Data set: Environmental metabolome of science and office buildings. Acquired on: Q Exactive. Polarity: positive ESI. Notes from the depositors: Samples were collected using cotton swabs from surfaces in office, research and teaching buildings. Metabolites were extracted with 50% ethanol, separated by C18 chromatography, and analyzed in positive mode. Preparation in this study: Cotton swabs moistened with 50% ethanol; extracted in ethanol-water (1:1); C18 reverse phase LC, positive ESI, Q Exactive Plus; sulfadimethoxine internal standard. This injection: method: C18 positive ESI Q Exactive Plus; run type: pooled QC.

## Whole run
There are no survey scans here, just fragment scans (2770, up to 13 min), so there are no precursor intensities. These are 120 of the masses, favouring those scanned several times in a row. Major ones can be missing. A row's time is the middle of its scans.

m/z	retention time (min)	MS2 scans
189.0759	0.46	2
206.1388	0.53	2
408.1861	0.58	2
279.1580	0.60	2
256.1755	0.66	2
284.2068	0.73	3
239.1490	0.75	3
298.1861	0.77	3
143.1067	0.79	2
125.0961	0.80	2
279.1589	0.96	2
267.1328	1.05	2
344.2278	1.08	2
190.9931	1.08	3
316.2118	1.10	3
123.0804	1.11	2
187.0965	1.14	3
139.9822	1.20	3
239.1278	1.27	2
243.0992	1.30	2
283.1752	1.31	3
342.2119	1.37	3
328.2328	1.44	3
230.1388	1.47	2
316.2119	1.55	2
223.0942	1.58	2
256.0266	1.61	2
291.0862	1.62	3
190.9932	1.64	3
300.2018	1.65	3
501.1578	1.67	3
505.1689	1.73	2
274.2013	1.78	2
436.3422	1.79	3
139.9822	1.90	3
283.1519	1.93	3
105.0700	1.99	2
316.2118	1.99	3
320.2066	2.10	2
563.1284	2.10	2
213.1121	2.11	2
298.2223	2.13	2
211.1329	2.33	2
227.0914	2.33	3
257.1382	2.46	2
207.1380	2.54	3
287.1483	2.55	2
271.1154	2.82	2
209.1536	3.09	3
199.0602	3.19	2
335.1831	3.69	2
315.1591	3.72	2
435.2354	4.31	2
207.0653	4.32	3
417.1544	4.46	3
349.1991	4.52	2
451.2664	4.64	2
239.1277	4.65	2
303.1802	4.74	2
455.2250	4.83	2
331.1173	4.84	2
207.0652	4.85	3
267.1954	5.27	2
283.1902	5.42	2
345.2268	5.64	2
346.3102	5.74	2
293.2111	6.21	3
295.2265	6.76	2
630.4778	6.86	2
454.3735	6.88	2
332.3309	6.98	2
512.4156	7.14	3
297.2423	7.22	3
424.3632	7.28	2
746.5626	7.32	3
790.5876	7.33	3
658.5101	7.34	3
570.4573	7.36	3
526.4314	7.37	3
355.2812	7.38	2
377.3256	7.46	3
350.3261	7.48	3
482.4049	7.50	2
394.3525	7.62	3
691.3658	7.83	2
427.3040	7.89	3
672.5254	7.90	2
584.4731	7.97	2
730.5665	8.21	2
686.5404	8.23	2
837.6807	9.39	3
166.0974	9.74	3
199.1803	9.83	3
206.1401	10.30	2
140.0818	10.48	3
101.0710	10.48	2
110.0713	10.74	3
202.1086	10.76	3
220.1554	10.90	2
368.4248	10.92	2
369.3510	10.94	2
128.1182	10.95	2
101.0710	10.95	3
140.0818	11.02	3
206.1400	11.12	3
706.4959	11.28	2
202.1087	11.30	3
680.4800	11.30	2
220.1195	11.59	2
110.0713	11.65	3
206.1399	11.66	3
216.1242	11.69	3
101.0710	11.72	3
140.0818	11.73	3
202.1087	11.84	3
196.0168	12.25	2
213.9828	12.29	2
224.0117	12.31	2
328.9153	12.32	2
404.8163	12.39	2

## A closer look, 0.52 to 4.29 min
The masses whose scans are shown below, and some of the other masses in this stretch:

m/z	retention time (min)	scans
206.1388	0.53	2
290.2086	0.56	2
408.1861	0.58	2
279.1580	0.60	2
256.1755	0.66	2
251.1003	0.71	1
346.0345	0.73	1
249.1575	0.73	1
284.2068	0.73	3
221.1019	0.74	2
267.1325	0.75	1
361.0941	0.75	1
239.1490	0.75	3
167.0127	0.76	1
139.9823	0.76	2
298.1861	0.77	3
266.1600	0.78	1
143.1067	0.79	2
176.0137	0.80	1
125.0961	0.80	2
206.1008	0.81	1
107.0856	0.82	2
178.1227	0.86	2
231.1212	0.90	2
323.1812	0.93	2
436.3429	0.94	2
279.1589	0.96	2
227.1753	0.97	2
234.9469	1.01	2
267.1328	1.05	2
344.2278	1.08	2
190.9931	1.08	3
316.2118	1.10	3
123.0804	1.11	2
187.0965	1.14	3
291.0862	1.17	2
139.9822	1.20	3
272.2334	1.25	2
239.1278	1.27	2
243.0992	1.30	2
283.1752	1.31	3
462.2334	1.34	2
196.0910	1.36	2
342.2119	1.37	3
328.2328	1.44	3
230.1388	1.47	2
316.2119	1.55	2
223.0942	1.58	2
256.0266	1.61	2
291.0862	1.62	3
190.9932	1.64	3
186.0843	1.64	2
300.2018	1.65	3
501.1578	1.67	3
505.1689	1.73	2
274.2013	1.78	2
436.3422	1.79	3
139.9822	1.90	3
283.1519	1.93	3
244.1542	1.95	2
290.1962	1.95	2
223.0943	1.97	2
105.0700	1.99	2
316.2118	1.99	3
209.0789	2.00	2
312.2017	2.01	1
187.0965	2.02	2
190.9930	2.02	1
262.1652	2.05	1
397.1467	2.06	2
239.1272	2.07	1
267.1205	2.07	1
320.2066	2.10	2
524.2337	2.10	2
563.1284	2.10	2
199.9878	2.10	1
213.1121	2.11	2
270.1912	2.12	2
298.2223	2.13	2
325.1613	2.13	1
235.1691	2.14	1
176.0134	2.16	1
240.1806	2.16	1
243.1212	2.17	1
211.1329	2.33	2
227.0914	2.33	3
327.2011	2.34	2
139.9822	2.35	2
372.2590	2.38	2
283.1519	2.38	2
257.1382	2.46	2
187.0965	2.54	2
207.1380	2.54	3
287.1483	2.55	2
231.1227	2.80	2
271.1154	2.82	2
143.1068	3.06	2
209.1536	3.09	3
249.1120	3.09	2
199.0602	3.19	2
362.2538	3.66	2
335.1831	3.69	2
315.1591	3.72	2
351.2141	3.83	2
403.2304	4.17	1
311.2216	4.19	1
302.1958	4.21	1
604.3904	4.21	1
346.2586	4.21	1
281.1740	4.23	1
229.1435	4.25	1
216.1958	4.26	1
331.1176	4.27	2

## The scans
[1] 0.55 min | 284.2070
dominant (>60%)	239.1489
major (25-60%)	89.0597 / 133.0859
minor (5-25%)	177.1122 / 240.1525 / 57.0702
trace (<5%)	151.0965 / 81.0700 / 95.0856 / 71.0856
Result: Peaks explained: 239.1489 C10H23O6+, 151.0965 C6H15O4+, 133.0859 C6H13O3+, 89.0597 C4H9O2+, 81.0700 C6H9+, 57.0702 C4H9+. [M+NH4]+ of C12H26O6; best candidate, uncertain: 3,6,9,12,15-Pentaoxaheptadecan-1-ol, CCOCCOCCOCCOCCOCCO.
Candidates for C12H26O6 [M+NH4]+, with the chance of each:
3,6,9,12,15-Pentaoxaheptadecan-1-ol, CCOCCOCCOCCOCCOCCO: 0.53
none of these: 0.47

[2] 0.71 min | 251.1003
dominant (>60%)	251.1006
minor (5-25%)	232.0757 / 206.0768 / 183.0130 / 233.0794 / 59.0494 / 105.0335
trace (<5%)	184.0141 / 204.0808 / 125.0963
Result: The ion is C10H16N2NaO4+. Another ion of the same compound would help confirm this.

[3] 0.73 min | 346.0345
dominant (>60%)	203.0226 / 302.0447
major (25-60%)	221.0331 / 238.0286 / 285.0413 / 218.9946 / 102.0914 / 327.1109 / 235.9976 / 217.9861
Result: Reads as iron adduct ion (FeC12H18O8+).

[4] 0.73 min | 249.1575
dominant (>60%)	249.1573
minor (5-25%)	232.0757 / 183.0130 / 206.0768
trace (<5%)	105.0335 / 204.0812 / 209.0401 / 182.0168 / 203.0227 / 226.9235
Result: Ion formula probably C12H22N2NaO2+. Another ion of the same compound would help confirm this.

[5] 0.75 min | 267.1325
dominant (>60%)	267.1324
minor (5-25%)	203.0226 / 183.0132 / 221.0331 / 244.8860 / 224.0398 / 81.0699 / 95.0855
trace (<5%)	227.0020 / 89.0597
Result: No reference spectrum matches. No formula scored well. By mass alone: 95.0855 C7H11+, 89.0597 C4H9O2+, 81.0699 C6H9+. Possible markers: 89.0597 (polyethylene glycol unit).

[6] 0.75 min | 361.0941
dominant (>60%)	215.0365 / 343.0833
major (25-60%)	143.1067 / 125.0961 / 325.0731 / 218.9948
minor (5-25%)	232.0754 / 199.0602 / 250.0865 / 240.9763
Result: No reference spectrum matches. Formula candidates: C14H18N4NaO4S+ 0.12. Mass differences fit H2O to 343.0833, 2 H2O to 325.0731, C6H10O4 to 215.0365. By mass alone: 143.1067 C8H15O2+, 125.0961 C8H13O+.

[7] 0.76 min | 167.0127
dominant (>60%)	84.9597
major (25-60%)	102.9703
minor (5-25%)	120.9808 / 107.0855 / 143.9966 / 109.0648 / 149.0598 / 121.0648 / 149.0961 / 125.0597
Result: Reads as inorganic or metal-containing ion. This scan alone may not settle the call.

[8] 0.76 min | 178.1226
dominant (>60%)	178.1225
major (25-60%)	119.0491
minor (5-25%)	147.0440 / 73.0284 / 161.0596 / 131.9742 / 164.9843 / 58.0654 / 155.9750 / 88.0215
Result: Fragment formulas: 119.0491 C8H7O+, 58.0654 C3H8N+. The ion is C11H16NO+.

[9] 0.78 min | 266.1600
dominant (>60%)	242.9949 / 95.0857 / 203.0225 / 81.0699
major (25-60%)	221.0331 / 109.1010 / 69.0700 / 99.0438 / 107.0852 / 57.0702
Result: Ion formula probably C11H24NO6+. This scan alone may not settle the call.

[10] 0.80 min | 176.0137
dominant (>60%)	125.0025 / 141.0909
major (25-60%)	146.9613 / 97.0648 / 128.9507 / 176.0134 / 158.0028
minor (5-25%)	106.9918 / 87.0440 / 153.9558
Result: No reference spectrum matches. No formula scored well. Mass differences fit H2O to 158.0028.

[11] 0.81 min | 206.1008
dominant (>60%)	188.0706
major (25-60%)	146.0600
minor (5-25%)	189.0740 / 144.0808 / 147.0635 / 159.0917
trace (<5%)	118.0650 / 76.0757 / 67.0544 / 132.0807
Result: [M+H]+ of C11H12N2O2; best candidate, uncertain: Tryptophan, NC(Cc1c[nH]c2ccccc12)C(=O)O. The selected precursor is its M+1 isotope peak.

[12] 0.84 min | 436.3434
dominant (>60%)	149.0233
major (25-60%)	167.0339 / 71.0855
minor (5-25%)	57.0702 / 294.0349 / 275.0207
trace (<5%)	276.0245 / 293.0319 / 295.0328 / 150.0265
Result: Likely formula C26H42O4 ([M+NH4]+, ion C26H46NO4+).
Candidates for C26H42O4 [M+NH4]+, with the chance of each:
Dinonyl phthalate, CCCCCCCCCOC(=O)c1ccccc1C(=O)OCCCCCCCCC: 0.11
Octyl decyl phthalate, CCCCCCCCCCOC(=O)c1ccccc1C(=O)OCCCCCCCC: 0.05
1-O-heptyl 2-O-undecyl benzene-1,2-dicarboxylate, CCCCCCCCCCCOC(=O)c1ccccc1C(=O)OCCCCCCC: 0.04
bis(2-ethylheptyl) benzene-1,2-dicarboxylate, CCCCCC(CC)COC(=O)c1ccccc1C(=O)OCC(CC)CCCCC: 0.03
none of these: 0.77

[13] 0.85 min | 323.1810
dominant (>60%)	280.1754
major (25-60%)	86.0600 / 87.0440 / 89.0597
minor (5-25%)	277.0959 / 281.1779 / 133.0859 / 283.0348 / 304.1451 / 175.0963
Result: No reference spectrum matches. Formula candidates: C13H27N2O7+ 0.23. Mass differences fit HNCO to 280.1754. By mass alone: 133.0859 C6H13O3+, 89.0597 C4H9O2+, 87.0440 C4H7O2+, 86.0600 C4H8NO+. Possible markers: 89.0597 (polyethylene glycol unit).

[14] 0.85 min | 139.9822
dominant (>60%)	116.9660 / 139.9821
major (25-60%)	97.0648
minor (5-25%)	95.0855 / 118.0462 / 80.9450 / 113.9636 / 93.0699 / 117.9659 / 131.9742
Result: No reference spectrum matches. No formula scored well.

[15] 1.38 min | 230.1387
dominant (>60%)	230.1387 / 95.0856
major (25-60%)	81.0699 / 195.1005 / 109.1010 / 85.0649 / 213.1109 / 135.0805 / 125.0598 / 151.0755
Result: The ion is C11H20NO4+.

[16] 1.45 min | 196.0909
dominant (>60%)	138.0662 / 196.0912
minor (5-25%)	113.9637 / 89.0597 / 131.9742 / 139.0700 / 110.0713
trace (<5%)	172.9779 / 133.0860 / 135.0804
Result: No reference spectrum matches. No formula scored well. By mass alone: 110.0713 C5H8N3+.

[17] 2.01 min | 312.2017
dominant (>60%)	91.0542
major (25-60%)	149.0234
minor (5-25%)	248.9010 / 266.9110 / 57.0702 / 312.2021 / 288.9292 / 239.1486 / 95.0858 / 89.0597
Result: Likely formula C13H26O7 ([M+NH4]+, ion C13H30NO7+). This scan alone may not settle the call.

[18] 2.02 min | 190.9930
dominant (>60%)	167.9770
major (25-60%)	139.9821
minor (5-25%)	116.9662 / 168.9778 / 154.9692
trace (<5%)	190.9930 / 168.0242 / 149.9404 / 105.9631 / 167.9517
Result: Reads as inorganic or metal-containing ion.

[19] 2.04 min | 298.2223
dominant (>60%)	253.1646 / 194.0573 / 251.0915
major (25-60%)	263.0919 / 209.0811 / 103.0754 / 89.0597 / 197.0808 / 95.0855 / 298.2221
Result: Likely formula C13H28O6 ([M+NH4]+, ion C13H32NO6+). This scan alone may not settle the call.

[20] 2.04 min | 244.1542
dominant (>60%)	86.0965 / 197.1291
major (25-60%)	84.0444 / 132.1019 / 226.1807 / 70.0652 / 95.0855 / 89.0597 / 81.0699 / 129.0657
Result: Ion formula probably C12H22NO4+.

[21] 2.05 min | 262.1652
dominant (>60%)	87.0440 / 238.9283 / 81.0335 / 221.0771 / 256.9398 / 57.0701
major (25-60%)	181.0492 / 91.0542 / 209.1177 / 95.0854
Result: Likely formula C12H20O5 ([M+NH4]+, ion C12H24NO5+).

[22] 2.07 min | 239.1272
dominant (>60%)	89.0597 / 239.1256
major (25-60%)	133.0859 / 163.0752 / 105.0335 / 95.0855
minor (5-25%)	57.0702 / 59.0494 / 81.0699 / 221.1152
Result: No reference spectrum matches. Formula candidates: C13H19O4+ 0.85. Top candidate: [M+H]+ of C13H18O4. By mass alone: 133.0859 C6H13O3+, 95.0855 C7H11+, 89.0597 C4H9O2+, 59.0494 C3H7O+, 57.0702 C4H9+. Possible markers: 133.0859 (polyethylene glycol unit), 89.0597 (polyethylene glycol unit).

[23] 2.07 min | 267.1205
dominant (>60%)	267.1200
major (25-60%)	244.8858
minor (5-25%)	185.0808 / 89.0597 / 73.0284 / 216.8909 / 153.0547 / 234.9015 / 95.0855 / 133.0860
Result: Elutes with scan 21, and the two masses fit one molecule, C12H20O5, as [M+NH4]+ there and [M+Na]+ here. So this ion is probably C12H20NaO5+.

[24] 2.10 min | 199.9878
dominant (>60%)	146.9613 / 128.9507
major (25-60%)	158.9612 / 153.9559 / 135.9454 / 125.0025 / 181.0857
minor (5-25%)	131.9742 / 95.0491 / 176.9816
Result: Reads as iron adduct ion (FeC5H8N2O3+).

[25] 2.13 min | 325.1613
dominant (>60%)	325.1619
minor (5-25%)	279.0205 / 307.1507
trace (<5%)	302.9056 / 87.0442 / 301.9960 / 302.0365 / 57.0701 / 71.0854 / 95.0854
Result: Ion formula probably C15H26NaO6+. This scan alone may not settle the call.

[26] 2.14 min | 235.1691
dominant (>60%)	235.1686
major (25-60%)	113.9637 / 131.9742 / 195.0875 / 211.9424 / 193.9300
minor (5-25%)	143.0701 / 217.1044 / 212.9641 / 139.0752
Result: Likely formula C15H22O2 ([M+H]+, ion C15H23O2+). Much of the strong signal is not assigned to this ion.

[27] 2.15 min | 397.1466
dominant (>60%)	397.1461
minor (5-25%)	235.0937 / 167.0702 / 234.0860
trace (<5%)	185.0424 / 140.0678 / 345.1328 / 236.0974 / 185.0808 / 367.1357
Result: Assigned product ions: 367.1357 C16H24NaO8+, 235.0937 C11H16NaO4+, 185.0808 C9H13O4+, 185.0424 C6H10NaO5+, 167.0702 C9H11O3+. Tentatively Dihydrosyringin, COc1cc(CCCO)cc(OC)c1OC1OC(CO)C(O)C(O)C1O or a related isomer (C17H26O9, [M+Na]+).
Candidates for C17H26O9 [M+Na]+, with the chance of each:
Dihydrosyringin, COc1cc(CCCO)cc(OC)c1OC1OC(CO)C(O)C(O)C1O: 0.41
none of these: 0.59

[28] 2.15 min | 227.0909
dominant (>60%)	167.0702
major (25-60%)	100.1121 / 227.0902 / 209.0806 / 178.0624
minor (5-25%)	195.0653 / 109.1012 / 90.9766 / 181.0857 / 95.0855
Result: Peaks explained: 209.0806 C11H13O4+, 167.0702 C9H11O3+. Likely formula C11H14O5 ([M+H]+, ion C11H15O5+).

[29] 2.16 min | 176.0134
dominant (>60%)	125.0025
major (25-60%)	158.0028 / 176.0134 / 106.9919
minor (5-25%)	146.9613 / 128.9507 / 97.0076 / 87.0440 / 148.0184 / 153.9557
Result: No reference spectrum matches. No formula scored well. Mass differences fit H2O to 158.0028.

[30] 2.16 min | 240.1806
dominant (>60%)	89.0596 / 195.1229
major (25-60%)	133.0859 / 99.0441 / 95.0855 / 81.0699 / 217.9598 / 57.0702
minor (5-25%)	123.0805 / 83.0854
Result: Likely formula C10H22O5 ([M+NH4]+, ion C10H26NO5+). This scan alone may not settle the call.
Candidates for C10H22O5 [M+NH4]+, with the chance of each:
3,6,9,12-Tetraoxatetradecan-1-ol, CCOCCOCCOCCOCCO: 0.26
none of these: 0.74

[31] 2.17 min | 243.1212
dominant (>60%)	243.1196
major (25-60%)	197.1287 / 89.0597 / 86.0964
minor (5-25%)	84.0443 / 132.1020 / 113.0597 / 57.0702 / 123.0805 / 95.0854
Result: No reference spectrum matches. No formula scored well. By mass alone: 132.1020 C6H14NO2+, 113.0597 C6H9O2+, 89.0597 C4H9O2+, 86.0964 C5H12N+, 84.0443 C4H6NO+. Possible markers: 89.0597 (polyethylene glycol unit), 86.0964 (leucine or isoleucine immonium), 84.0443 (glutamate or glutamine fragment).

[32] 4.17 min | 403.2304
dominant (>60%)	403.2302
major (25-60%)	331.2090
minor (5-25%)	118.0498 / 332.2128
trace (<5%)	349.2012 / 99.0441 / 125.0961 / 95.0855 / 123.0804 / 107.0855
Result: Likely formula C18H36O8 ([M+Na]+, ion C18H36NaO8+).

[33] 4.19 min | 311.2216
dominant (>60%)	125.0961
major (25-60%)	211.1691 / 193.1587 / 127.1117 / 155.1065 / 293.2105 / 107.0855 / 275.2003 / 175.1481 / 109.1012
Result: The ion is C18H31O4+.

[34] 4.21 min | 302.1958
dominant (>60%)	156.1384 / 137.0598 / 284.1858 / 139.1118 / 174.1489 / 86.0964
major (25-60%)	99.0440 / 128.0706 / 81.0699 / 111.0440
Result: Likely formula C15H27NO5 ([M+H]+, ion C15H28NO5+).

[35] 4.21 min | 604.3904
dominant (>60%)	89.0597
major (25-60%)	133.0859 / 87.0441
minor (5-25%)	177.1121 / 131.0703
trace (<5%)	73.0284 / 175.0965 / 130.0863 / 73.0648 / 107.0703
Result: Likely formula C27H54O13 ([M+NH4]+, ion C27H58NO13+).
Candidates for C27H54O13 [M+NH4]+, with the chance of each:
CC(C)(C)OC(=O)CCOCCOCCOCCOCCOCCOCCOCCOCCOCCOCCO: 0.29
C=CCOCCOCCOCCOCCOCCOCCOCCOCCOCCOCCOCCOCCO: 0.14
COC(=O)CCOCCOCCOCCOCCOCCOCCOCCOCCOCCOCCOC(C)C: 0.08
none of these: 0.49

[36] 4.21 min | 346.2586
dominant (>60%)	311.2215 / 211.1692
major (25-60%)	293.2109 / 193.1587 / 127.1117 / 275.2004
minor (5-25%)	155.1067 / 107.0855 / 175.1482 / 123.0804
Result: Likely formula C18H32O5 ([M+NH4]+, ion C18H36NO5+).

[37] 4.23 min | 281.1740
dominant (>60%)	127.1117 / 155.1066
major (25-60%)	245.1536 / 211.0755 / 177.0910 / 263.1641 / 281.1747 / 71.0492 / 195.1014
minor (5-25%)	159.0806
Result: The ion is C16H25O4+.

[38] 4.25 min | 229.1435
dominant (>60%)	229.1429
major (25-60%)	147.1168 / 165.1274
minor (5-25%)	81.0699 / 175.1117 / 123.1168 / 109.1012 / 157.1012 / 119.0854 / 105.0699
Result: [M+H]+ of C12H20O4. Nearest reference: FA 12:2;O2; the fit is partial.

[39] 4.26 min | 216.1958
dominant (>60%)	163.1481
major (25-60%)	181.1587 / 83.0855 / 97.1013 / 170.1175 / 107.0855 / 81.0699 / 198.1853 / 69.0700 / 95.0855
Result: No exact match. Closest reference: 12-Hydroxy lauric acid, O=C(O)CCCCCCCCCCCO ([M+H]+ 217.1798), shifted by -0.9840 (+HN -O). Formula C12H25NO2, [M+H]+. Reads as O replaced by NH (such as acid to amide). The link is tentative.

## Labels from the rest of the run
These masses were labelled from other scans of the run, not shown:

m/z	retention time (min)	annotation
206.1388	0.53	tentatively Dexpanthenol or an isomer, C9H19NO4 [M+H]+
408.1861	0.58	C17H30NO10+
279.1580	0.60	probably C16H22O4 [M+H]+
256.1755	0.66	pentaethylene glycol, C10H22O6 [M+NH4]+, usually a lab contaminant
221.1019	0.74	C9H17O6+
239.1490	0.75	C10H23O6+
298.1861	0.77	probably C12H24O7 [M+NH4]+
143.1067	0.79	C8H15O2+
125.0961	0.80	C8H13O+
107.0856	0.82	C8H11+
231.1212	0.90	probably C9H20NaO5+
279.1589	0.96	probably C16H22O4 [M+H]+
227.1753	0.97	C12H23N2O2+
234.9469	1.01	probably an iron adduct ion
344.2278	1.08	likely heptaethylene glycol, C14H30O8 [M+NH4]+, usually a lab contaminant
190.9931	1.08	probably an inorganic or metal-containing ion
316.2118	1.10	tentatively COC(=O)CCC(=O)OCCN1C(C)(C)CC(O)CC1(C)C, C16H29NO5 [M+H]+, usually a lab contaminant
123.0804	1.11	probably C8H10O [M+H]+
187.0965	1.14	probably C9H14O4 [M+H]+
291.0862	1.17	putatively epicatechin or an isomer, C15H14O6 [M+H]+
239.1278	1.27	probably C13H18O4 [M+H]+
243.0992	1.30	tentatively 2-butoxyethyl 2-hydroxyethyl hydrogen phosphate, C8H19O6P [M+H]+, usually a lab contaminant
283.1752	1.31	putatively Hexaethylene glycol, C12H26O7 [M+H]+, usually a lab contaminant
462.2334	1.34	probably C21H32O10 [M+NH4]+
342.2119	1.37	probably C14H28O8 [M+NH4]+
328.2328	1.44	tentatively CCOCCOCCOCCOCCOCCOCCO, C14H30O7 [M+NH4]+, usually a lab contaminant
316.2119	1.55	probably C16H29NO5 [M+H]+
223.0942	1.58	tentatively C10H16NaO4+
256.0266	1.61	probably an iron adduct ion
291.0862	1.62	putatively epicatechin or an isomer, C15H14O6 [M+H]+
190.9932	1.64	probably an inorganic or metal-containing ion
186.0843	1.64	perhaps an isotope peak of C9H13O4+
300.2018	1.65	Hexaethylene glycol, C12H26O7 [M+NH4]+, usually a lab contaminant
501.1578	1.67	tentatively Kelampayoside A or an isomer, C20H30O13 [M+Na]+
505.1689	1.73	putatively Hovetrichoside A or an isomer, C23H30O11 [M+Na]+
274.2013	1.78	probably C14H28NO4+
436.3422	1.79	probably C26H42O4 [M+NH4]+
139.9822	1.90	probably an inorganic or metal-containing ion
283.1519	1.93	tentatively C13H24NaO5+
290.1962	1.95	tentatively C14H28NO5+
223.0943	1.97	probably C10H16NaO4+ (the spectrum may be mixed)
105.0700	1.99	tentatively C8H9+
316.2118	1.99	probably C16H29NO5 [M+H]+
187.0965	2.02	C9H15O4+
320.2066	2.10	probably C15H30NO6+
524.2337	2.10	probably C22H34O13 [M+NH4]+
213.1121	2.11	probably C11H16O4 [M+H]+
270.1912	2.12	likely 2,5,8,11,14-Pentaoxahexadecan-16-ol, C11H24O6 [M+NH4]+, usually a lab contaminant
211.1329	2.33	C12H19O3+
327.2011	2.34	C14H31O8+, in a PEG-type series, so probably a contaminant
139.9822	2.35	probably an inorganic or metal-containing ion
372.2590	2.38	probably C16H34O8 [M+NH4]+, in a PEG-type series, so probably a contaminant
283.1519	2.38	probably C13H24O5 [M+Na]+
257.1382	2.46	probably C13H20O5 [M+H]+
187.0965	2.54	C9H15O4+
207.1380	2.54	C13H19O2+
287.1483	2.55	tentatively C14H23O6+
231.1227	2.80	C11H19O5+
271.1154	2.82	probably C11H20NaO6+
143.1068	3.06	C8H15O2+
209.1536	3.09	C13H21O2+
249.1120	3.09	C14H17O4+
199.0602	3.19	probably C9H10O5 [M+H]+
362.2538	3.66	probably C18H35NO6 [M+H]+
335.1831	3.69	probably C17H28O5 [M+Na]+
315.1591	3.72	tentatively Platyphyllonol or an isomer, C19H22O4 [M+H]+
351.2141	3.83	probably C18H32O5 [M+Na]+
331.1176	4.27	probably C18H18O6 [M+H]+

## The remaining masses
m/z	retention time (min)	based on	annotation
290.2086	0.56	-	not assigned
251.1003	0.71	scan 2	probably C10H16N2NaO4+
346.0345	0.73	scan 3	probably an iron adduct ion
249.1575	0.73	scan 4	tentatively C12H22N2NaO2+
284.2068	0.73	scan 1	tentatively 3,6,9,12,15-Pentaoxaheptadecan-1-ol, C12H26O6 [M+NH4]+, usually a lab contaminant
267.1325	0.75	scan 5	not assigned
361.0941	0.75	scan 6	not assigned
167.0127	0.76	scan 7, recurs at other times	probably an inorganic or metal-containing ion (perhaps background, or a peak's tail)
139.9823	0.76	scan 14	not assigned
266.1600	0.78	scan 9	tentatively C11H24NO6+
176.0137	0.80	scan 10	not assigned
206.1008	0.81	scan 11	perhaps an isotope peak of C11H13N2O2+
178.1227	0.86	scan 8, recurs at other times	probably C11H16NO+ (perhaps background, or a peak's tail)
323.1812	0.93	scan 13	not assigned
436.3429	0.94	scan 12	probably C26H42O4 [M+NH4]+
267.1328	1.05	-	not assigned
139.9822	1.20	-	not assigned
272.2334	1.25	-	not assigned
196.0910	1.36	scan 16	not assigned
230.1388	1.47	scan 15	C11H20NO4+
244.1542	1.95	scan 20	tentatively C12H22NO4+
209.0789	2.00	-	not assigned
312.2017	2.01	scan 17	probably C13H26O7 [M+NH4]+
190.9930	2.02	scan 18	probably an inorganic or metal-containing ion
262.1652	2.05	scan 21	probably C12H20O5 [M+NH4]+
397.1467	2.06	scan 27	tentatively Dihydrosyringin or an isomer, C17H26O9 [M+Na]+
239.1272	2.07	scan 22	not assigned
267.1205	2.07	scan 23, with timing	probably [M+Na]+ of the molecule that gives 262.1652 (C12H20O5)
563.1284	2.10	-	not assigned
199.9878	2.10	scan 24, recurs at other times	probably an iron adduct ion (perhaps background, or a peak's tail)
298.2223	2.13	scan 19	probably C13H28O6 [M+NH4]+
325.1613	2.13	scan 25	tentatively C15H26NaO6+
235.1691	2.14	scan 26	probably C15H22O2 [M+H]+ (the spectrum may be mixed)
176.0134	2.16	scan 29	not assigned
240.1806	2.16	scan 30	probably C10H22O5 [M+NH4]+
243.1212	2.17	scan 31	not assigned
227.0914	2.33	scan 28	probably C11H14O5 [M+H]+
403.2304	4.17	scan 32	probably C18H36O8 [M+Na]+
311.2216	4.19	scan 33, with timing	probably [M+H-H2O]+ of the molecule that gives 346.2586 (C18H32O5)
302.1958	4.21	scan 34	probably C15H27NO5 [M+H]+
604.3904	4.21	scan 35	probably C27H54O13 [M+NH4]+, in a PEG-type series, so probably a contaminant
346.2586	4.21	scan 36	probably C18H32O5 [M+NH4]+
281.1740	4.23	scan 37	C16H25O4+
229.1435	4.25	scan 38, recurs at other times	tentatively FA 12:2;O2 or an isomer, C12H20O4 [M+H]+ (perhaps background, or a peak's tail)
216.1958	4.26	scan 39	probably C12H25NO2 [M+H]+

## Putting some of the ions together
- At 2.05 min, 2 masses probably come from one molecule, C12H20O5: 262.1652 [M+NH4]+ and 267.1205 [M+Na]+.
- At 4.21 min, 2 masses probably come from one molecule, C18H32O5: 346.2586 [M+NH4]+ and 311.2216 [M+H-H2O]+.